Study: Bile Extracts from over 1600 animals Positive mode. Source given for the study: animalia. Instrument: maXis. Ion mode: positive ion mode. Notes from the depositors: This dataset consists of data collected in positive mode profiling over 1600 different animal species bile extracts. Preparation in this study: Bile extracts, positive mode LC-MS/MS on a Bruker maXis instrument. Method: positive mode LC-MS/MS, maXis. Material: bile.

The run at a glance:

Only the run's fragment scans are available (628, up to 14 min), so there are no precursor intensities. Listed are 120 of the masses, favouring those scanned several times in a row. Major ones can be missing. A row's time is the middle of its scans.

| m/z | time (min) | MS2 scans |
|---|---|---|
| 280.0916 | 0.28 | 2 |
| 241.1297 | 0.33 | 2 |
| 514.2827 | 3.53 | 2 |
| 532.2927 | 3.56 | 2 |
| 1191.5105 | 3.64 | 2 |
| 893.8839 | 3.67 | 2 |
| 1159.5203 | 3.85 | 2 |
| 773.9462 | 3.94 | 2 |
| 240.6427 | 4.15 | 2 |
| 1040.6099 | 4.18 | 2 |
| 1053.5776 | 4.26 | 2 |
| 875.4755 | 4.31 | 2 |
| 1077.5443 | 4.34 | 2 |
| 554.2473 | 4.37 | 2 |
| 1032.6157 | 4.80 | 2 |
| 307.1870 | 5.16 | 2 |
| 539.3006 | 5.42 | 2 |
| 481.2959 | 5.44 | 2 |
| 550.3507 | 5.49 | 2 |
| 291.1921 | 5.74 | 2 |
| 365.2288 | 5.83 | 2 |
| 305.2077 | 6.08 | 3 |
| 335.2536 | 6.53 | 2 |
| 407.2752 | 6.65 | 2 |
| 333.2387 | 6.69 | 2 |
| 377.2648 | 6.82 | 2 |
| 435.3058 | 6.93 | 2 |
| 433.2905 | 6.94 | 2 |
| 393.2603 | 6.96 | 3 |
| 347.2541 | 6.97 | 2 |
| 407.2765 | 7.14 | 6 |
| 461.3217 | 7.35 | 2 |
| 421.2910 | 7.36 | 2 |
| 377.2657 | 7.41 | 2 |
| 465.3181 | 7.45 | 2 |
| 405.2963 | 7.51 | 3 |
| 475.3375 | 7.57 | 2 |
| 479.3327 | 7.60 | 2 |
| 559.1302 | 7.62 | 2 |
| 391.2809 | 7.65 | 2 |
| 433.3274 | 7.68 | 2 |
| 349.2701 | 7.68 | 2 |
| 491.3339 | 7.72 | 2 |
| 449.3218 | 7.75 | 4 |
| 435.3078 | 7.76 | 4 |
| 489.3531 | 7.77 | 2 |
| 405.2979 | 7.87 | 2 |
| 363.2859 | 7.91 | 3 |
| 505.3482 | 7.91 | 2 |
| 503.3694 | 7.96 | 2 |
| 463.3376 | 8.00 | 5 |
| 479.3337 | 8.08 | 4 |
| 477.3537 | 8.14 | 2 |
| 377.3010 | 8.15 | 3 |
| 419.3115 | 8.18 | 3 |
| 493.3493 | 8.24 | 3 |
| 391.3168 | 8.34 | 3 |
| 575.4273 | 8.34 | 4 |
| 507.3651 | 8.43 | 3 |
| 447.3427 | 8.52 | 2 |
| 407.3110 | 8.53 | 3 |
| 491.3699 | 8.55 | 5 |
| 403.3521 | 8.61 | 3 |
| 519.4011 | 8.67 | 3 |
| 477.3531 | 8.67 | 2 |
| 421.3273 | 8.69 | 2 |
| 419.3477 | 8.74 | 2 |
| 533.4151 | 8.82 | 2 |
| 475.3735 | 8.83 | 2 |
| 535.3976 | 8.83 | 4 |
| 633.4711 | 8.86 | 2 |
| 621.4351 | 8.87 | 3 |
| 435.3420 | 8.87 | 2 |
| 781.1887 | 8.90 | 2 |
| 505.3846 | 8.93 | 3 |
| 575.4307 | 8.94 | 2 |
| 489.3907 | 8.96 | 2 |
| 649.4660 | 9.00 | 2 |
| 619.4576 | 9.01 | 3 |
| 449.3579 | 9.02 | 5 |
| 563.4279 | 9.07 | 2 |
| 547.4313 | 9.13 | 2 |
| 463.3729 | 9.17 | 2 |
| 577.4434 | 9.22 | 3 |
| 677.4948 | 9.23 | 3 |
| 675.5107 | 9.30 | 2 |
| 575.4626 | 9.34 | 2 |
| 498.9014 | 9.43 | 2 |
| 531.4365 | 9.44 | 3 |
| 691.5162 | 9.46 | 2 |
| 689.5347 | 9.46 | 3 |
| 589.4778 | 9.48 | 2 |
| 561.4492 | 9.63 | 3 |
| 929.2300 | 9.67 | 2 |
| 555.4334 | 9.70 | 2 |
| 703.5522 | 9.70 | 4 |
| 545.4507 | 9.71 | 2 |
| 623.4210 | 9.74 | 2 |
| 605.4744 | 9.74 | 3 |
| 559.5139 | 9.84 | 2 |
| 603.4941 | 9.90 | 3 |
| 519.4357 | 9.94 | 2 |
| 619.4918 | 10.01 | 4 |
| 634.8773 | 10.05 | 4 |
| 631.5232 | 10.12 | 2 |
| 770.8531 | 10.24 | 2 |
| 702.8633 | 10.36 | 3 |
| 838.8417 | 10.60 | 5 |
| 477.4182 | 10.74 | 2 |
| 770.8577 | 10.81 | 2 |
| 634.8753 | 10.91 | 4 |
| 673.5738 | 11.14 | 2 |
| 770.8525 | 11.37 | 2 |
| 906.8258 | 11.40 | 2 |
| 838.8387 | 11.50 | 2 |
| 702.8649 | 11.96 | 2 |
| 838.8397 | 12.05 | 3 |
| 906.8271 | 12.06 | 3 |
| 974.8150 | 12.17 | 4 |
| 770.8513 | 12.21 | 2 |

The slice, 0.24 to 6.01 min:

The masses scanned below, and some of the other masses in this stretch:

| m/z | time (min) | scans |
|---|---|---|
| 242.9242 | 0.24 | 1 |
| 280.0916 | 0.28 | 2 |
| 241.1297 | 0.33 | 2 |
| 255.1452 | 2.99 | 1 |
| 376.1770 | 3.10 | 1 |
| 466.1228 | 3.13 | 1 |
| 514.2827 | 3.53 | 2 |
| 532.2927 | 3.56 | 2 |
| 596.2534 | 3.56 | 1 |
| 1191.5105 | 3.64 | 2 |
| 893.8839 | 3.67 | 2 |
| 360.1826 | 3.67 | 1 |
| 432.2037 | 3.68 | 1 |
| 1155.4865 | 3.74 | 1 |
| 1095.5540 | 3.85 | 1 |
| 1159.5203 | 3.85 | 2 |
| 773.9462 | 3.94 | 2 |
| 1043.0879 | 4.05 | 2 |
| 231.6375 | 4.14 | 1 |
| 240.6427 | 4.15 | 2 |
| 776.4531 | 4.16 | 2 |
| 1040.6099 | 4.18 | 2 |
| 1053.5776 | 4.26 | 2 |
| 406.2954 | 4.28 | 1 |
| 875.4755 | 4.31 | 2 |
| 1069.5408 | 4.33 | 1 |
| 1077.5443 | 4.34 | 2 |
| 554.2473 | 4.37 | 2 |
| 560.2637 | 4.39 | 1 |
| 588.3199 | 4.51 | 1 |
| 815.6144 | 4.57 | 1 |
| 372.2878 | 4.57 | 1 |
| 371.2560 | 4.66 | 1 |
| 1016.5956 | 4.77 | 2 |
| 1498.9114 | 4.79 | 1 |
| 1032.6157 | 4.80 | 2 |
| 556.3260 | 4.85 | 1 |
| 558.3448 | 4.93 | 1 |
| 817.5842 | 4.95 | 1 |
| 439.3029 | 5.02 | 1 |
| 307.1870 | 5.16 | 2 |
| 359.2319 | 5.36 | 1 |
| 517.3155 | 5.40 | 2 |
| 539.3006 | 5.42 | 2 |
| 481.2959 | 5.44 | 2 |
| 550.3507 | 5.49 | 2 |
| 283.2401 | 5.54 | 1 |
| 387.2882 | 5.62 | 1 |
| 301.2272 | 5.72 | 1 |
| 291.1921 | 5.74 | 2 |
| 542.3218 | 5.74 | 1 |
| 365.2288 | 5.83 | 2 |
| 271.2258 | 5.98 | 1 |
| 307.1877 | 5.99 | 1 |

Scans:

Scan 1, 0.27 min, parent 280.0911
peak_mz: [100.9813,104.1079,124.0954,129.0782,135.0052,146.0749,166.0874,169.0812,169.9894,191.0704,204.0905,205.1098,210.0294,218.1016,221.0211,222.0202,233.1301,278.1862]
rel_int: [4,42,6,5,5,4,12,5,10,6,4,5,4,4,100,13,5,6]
Tentative composition C8H20NNaO6P+. A better scan would help confirm this. Some main peaks are unassigned, so the spectrum may be mixed.

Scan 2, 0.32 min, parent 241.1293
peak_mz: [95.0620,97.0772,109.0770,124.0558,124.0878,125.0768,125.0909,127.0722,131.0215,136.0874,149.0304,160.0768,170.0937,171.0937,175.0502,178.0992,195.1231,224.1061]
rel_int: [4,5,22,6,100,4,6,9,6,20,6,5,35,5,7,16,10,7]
C10H17N4O3+; most likely C10H16N4O3 as [M+H]+. No structure assigned.
Annotated peaks:
  195.1231 C9H15N4O+ (CH2O2 lost)
  136.0874 C7H10N3+
  124.0878 C6H10N3+
  109.0770 C6H9N2+
  97.0772 C5H9N2+
Possible structures for C10H16N4O3 [M+H]+ (probability):
  10% Balenine, Cn1cnc(CC(NC(=O)CCN)C(=O)O)c1
  10% Anserine, Cn1cncc1CC(NC(=O)CCN)C(=O)O
  5% 2-(3-aminopropanoylamino)-3-(4H-imidazol-4-yl)butanoic acid, CC(C1C=NC=N1)C(NC(=O)CCN)C(=O)O
  75% not listed

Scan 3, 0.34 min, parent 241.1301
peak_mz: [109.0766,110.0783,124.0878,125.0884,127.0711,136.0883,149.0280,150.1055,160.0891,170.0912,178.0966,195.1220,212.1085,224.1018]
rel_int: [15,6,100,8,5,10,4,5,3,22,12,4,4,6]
Tentative composition C10H17N4O3+. A better scan would help confirm this.
Annotated peaks:
  224.1018 C10H14N3O3+ (NH3 lost)
  178.0966 C9H12N3O+ (CH5NO2 lost)
  124.0878 C6H10N3+
  109.0766 C6H9N2+
Possible structures for C10H16N4O3 [M+H]+ (probability):
  28% Homocarnosine, NCCCC(=O)NC(Cc1cnc[nH]1)C(=O)O
  9% Balenine, Cn1cnc(CC(NC(=O)CCN)C(=O)O)c1
  63% not listed

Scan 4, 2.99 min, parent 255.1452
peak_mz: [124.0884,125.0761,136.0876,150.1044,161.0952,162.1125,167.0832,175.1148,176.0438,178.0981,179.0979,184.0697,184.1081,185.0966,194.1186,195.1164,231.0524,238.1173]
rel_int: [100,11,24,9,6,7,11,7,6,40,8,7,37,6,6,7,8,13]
Tentative composition C11H19N4O3+.
Annotated peaks:
  238.1173 C11H16N3O3+ (NH3 lost)
  184.1081 C8H14N3O2+ (C3H5NO lost)
  178.0981 C9H12N3O+ (C2H7NO2 lost)
  162.1125 C7H16NO3+ (C4H3N3 lost)
  136.0876 C7H10N3+
Possible structures for C11H18N4O3 [M+H]+ (probability):
  9% COC(=O)C(Cc1cn(C)cn1)NC(=O)CCN (in silico)
  3% COC(=O)C(Cc1cncn1C)NC(=O)CCN (in silico)
  88% not listed

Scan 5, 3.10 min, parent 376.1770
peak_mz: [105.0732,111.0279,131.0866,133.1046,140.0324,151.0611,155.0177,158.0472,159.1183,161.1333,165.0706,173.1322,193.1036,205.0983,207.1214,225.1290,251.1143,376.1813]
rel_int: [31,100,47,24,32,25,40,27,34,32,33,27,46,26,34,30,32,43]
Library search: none. No confident formula. Low-mass fragments fit 161.1333 C12H17+, 159.1183 C12H15+, 131.0866 C10H11+.

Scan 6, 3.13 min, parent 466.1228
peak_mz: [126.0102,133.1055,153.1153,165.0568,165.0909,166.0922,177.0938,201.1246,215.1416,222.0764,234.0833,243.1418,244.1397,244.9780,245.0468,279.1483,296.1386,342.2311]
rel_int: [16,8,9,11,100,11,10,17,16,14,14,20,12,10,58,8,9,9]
Tentative composition C18H28NO9S2+. A better scan would help confirm this.
Annotated peaks:
  244.9780 C5H9O7S2+
  243.1418 C13H23O2S+
  222.0764 C11H12NO4+
  177.0938 C8H17O2S+
  165.0909 C10H13O2+
  165.0568 C12H7N+•
  133.1055 C7H17S+
Possible structures for C18H27NO9S2 [M+H]+ (probability):
  14% Cc1c(C)c2c(c(C)c1OS(=O)(=O)O)CCC(C)(CCC(=O)NCCS(=O)(=O)O)O2 (in silico)
  86% not listed

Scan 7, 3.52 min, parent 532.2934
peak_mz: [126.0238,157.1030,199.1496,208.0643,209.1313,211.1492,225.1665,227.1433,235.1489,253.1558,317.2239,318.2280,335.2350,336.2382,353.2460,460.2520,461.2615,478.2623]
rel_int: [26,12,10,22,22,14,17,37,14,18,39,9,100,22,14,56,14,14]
C26H46NO8S+; most likely C26H45NO8S as [M+H]+. No structure assigned.
Annotated peaks:
  478.2623 C26H40NO5S+ (3 H2O lost)
  461.2615 C26H39NO4S+•
  460.2520 C26H38NO4S+
  353.2460 C24H33O2+
  335.2350 C24H31O+
  235.1489 C18H19+
  227.1433 C16H19O+
  225.1665 C14H25S+
  211.1492 C16H19+
  209.1313 C16H17+
  208.0643 C7H14NO4S+
  199.1496 C15H19+
Possible structures for C26H45NO8S [M+H]+ (probability):
  4% CC(CCC(=O)NCCS(=O)(=O)O)C1CCC2(O)C3C(O)CC4CC(O)CC(O)C4(C)C3CCC12C
  3% CC(CCC(=O)NCCS(=O)(=O)O)C1CCC2C3C(O)C(O)C4CC(O)CCC4(C)C3CC(O)C12C (in silico)
  3% CC(CCC(=O)NCCS(=O)(=O)O)C1CCC2C3C(O)CC4CC(O)CC(O)C4(C)C3CC(O)C12C (in silico)
  90% not listed

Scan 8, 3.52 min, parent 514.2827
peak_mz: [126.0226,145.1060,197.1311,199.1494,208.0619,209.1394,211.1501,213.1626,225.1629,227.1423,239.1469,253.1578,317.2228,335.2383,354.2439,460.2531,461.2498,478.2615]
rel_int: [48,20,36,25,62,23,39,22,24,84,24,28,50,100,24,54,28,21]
C26H43NO7S, [M+H]+: CC(CCC(=O)NCCS(=O)(=O)O)C1CCC2C3C(O)CC4CC(=O)CCC4(C)C3CC(O)C12C or an isomer (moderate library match).
Annotated peaks:
  478.2615 C26H40NO5S+ (2 H2O lost)
  460.2531 C26H38NO4S+ (3 H2O lost)
  253.1578 C18H21O+
  227.1423 C16H19O+
  225.1629 C17H21+
  211.1501 C16H19+
  208.0619 C10H10NO4+
  199.1494 C15H19+
  145.1060 C8H17S+
  126.0226 C2H8NO3S+

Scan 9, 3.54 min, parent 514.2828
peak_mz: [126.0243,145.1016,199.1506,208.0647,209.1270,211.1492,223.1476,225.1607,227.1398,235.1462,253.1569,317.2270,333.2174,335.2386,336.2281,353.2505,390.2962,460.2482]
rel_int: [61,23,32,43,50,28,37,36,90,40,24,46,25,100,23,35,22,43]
C26H44NO7S+; most likely C26H43NO7S as [M+H]+. No structure assigned.
Annotated peaks:
  460.2482 C23H40O7S+•
  336.2281 C20H32O4+•
  317.2270 C24H29+
  223.1476 C17H19+
  211.1492 C16H19+
  208.0647 C7H14NO4S+
  199.1506 C12H23S+
  145.1016 C11H13+
Possible structures for C26H43NO7S [M+H]+ (probability):
  50% 7-oxo-taurodeoxycholate, CC(CCC(=O)NCCS(=O)(=O)O)C1CCC2C3C(=O)CC4CC(O)CCC4(C)C3CC(O)C12C
  50% not listed

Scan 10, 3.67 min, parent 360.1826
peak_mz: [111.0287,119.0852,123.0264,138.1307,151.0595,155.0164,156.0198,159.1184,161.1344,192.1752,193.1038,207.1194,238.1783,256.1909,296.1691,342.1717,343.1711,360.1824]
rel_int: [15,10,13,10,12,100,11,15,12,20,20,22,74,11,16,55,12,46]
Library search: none. No confident formula. Precursor loses H2O to 342.1717, CH2O2 + H2O to 296.1691.

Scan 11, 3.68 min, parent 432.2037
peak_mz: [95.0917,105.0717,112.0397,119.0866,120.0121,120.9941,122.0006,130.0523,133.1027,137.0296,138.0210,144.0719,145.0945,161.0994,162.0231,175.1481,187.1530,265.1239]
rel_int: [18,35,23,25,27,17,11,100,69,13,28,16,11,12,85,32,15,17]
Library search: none. No confident formula. Low-mass fragments fit 119.0866 C9H11+, 112.0397 C5H6NO2+.

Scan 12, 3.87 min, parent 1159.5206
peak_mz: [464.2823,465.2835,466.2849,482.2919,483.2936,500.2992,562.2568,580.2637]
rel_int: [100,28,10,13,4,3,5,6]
C26H45NO9S2, [2M+H]+: CC(CCC(=O)NCCS(=O)(=O)O)C1CCC2C3CCC4CC(OS(=O)(=O)O)CCC4(C)C3CC(O)C12C or an isomer (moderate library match).

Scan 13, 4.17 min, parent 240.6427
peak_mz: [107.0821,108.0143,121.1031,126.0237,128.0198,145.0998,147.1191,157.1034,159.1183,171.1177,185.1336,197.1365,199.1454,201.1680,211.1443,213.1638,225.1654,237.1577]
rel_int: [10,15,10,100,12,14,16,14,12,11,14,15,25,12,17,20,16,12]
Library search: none. No confident formula.

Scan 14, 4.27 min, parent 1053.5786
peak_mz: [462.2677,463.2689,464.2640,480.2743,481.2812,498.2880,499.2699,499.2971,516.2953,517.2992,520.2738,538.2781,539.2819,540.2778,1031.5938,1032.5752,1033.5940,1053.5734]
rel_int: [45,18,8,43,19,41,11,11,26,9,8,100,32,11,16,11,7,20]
The ion is C52H90N2NaO14S2+. Likely class: Steroids and steroid derivatives.

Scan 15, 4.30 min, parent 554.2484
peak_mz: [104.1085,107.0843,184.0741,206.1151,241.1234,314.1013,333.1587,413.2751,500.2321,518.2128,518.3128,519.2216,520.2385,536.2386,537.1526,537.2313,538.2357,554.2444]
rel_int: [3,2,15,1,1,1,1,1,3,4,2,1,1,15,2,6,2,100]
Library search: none. No confident formula. Precursor loses H2O to 536.2386.

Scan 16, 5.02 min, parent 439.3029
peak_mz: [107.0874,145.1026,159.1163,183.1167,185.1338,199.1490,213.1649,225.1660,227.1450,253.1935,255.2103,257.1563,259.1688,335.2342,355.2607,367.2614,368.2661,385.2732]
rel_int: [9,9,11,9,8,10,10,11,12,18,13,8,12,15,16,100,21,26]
C25H43O6+; most likely C25H42O6 as [M+H]+. No structure assigned.
Annotated peaks:
  385.2732 C25H37O3+ (3 H2O lost)
  367.2614 C25H35O2+
  227.1450 C16H19O+
  213.1649 C16H21+
  199.1490 C15H19+
  185.1338 C14H17+
  183.1167 C14H15+
  159.1163 C12H15+
  145.1026 C11H13+
Possible structures for C25H42O6 [M+H]+ (probability):
  7% COC(=O)CCC(CO)C1CCC2C3C(O)CC4CC(O)CCC4(C)C3CC(O)C12C (in silico)
  6% COC(=O)CCC(C)C1CC(O)C2C3C(O)CC4CC(O)CCC4(C)C3CC(O)C12C
  5% COC(=O)C(O)CC(C)C1CC(O)C2C3C(O)CC4CC(O)CCC4(C)C3CCC12C
  82% not listed

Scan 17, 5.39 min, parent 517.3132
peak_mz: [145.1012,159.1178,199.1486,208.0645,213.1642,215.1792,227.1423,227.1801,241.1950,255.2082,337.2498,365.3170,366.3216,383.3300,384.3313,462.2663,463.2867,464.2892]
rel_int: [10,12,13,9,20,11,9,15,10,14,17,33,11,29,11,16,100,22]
C27H49O7S+; most likely C27H48O7S as [M+H]+. No structure assigned.
Annotated peaks:
  463.2867 C27H43O4S+ (3 H2O lost)
  241.1950 C18H25+
  227.1801 C17H23+
  227.1423 C16H19O+
  215.1792 C16H23+
  213.1642 C16H21+
  199.1486 C15H19+
  159.1178 C12H15+
  145.1012 C11H13+
Possible structures for C27H48O7S [M+H]+ (probability):
  13% CC(CCCC(C)C1CCC2C3C(O)CC4CC(O)CCC4(C)C3CC(O)C12C)COS(=O)(=O)O (in silico)
  87% not listed

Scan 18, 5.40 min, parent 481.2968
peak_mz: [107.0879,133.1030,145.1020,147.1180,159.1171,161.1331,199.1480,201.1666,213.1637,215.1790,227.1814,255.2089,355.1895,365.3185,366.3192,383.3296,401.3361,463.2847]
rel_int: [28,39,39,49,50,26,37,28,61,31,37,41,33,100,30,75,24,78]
Appears at about the same time as scan 17, and the two masses fit one molecule, C27H48O7S, as [M+H]+ there and [M+H-2H2O]+ here. So this ion is probably C27H45O5S+.
Annotated peaks:
  463.2847 C27H43O4S+ (H2O lost)
  383.3296 C27H43O+ (H2O4S lost)
  215.1790 C16H23+
  213.1637 C16H21+
  201.1666 C12H25S+
  199.1480 C15H19+
  161.1331 C12H17+
  159.1171 C12H15+
  147.1180 C11H15+
  145.1020 C11H13+

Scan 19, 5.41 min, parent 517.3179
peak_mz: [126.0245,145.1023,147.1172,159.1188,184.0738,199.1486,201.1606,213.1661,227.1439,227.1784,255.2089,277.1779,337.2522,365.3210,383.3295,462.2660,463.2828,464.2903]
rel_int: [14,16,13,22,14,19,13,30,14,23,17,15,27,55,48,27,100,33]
C27H49O7S+; most likely C27H48O7S as [M+H]+. No structure assigned.

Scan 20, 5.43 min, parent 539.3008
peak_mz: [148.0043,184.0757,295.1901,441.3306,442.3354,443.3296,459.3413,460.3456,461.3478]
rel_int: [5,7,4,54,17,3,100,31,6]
Appears at about the same time as scan 17, and the two masses fit one molecule, C27H48O7S, as [M+H]+ there and [M+Na]+ here. That would make the ion C27H48NaO7S+.

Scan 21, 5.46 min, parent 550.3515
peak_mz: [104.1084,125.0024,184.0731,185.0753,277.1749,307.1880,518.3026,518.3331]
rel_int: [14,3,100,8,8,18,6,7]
A weak lead: PC 19:1, C27H52NO8P, [M+H]+.
Annotated peaks:
  184.0731 C5H15NO4P+
  104.1084 C5H14NO+

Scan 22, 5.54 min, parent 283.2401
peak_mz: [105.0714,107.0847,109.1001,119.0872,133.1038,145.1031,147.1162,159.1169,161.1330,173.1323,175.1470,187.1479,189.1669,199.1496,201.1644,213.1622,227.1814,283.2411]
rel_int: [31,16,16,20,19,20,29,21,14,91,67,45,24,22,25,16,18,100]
The ion is C21H31+.
Annotated peaks:
  283.2411 C21H31+ precursor
  227.1814 C17H23+ (C4H8 lost)
  201.1644 C15H21+ (C6H10 lost)
  199.1496 C15H19+ (C6H12 lost)
  187.1479 C14H19+ (C7H12 lost)
  173.1323 C13H17+
  161.1330 C12H17+
  159.1169 C12H15+
  147.1162 C11H15+
  109.1001 C8H13+
  107.0847 C8H11+
Possible structures for C21H34O2 [M+H-2H2O]+ (probability):
  15% C=CC1CCC2C3C(O)CC4CC(O)CCC4(C)C3CCC12C
  9% C=CC1CCC2C3CCC4CC(O)CCC4(C)C3CC(O)C12C
  76% not listed

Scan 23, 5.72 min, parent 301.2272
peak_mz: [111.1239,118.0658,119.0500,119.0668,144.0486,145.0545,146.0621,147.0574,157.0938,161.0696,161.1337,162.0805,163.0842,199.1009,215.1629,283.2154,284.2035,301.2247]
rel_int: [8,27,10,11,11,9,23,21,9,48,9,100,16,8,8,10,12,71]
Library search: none. No confident formula. Low-mass fragments fit 161.1337 C12H17+, 118.0658 C8H8N+.

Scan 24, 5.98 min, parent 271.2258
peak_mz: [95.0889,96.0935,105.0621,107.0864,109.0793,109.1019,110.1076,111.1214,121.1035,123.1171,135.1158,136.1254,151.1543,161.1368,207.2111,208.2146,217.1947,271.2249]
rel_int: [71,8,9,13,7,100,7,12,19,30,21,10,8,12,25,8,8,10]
Tentative composition C16H31O3+.
Annotated peaks:
  271.2249 C16H31O3+ precursor
  217.1947 C16H25+ (3 H2O lost)
  207.2111 C15H27+ (CH2O2 + H2O lost)
  135.1158 C10H15+
  123.1171 C9H15+
  109.1019 C8H13+
  107.0864 C8H11+
Possible structures for C16H30O3 [M+H]+ (probability):
  6% Malyngolide, CCCCCCCCCC1(CO)CCC(C)C(=O)O1
  4% 13,14,15,16-tetranorlabdane-8alpha,12,18-triol, CC1(O)CCC2C(C)(CO)CCCC2(C)C1CCO
  90% not listed

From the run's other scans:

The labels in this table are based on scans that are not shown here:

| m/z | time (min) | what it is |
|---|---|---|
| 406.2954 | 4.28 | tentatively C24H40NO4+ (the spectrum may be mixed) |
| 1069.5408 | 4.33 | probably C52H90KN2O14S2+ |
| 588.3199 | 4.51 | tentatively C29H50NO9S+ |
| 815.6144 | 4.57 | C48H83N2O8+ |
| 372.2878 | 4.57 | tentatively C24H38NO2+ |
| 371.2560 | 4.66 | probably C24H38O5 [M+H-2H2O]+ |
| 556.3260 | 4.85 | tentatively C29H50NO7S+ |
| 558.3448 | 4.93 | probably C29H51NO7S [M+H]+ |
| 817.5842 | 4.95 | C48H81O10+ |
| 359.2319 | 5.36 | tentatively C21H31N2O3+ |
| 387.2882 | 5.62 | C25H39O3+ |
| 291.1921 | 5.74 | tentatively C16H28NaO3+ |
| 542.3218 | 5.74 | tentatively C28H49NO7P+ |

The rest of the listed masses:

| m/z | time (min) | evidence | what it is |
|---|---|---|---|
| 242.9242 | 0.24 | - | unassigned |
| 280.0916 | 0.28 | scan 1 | tentatively C8H20NNaO6P+ (the spectrum may be mixed) |
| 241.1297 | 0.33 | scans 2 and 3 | probably C10H16N4O3 [M+H]+ |
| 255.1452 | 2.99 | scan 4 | tentatively C11H19N4O3+ |
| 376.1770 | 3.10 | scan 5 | unassigned |
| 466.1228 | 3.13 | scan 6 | tentatively C18H28NO9S2+ |
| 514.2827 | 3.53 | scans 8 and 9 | tentatively CC(CCC(=O)NCCS(=O)(=O)O)C1CCC2C3C(O)CC4CC(=O)CCC4(C)C3CC(O)C12C or an isomer, C26H43NO7S [M+H]+ |
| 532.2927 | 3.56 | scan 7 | probably C26H45NO8S [M+H]+ |
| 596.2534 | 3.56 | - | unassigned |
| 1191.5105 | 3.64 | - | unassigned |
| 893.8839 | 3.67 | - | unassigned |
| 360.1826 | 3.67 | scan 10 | unassigned |
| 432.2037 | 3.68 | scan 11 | unassigned |
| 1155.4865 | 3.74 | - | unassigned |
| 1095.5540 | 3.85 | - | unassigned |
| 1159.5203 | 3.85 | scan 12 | tentatively CC(CCC(=O)NCCS(=O)(=O)O)C1CCC2C3CCC4CC(OS(=O)(=O)O)CCC4(C)C3CC(O)C12C or an isomer, C26H45NO9S2 [2M+H]+ |
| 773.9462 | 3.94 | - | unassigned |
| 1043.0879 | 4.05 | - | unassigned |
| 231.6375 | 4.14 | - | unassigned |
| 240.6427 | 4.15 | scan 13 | unassigned |
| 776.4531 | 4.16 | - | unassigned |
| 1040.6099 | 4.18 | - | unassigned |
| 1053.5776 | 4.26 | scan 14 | C52H90N2NaO14S2+ |
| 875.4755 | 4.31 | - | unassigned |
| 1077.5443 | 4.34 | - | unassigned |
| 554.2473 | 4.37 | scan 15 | unassigned |
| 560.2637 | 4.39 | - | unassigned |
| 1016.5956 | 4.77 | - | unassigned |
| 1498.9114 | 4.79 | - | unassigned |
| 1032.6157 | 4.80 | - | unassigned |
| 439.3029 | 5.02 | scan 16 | probably C25H42O6 [M+H]+ |
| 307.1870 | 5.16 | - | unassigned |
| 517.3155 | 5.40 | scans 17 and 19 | probably C27H48O7S [M+H]+ |
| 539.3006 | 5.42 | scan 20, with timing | probably [M+Na]+ of the molecule that gives 517.3155 (C27H48O7S) |
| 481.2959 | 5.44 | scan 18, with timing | probably [M+H-2H2O]+ of the molecule that gives 517.3155 (C27H48O7S) |
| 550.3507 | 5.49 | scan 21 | tentatively PC 19:1, C27H52NO8P [M+H]+ |
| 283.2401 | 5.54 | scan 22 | C21H31+ |
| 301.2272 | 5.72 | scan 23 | unassigned |
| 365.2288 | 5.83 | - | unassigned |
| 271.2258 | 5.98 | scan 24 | tentatively C16H31O3+ |
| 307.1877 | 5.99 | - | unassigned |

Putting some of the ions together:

- At 5.40 min, 3 masses probably come from one molecule, C27H48O7S: 517.3155 [M+H]+, 539.3006 [M+Na]+ and 481.2959 [M+H-2H2O]+.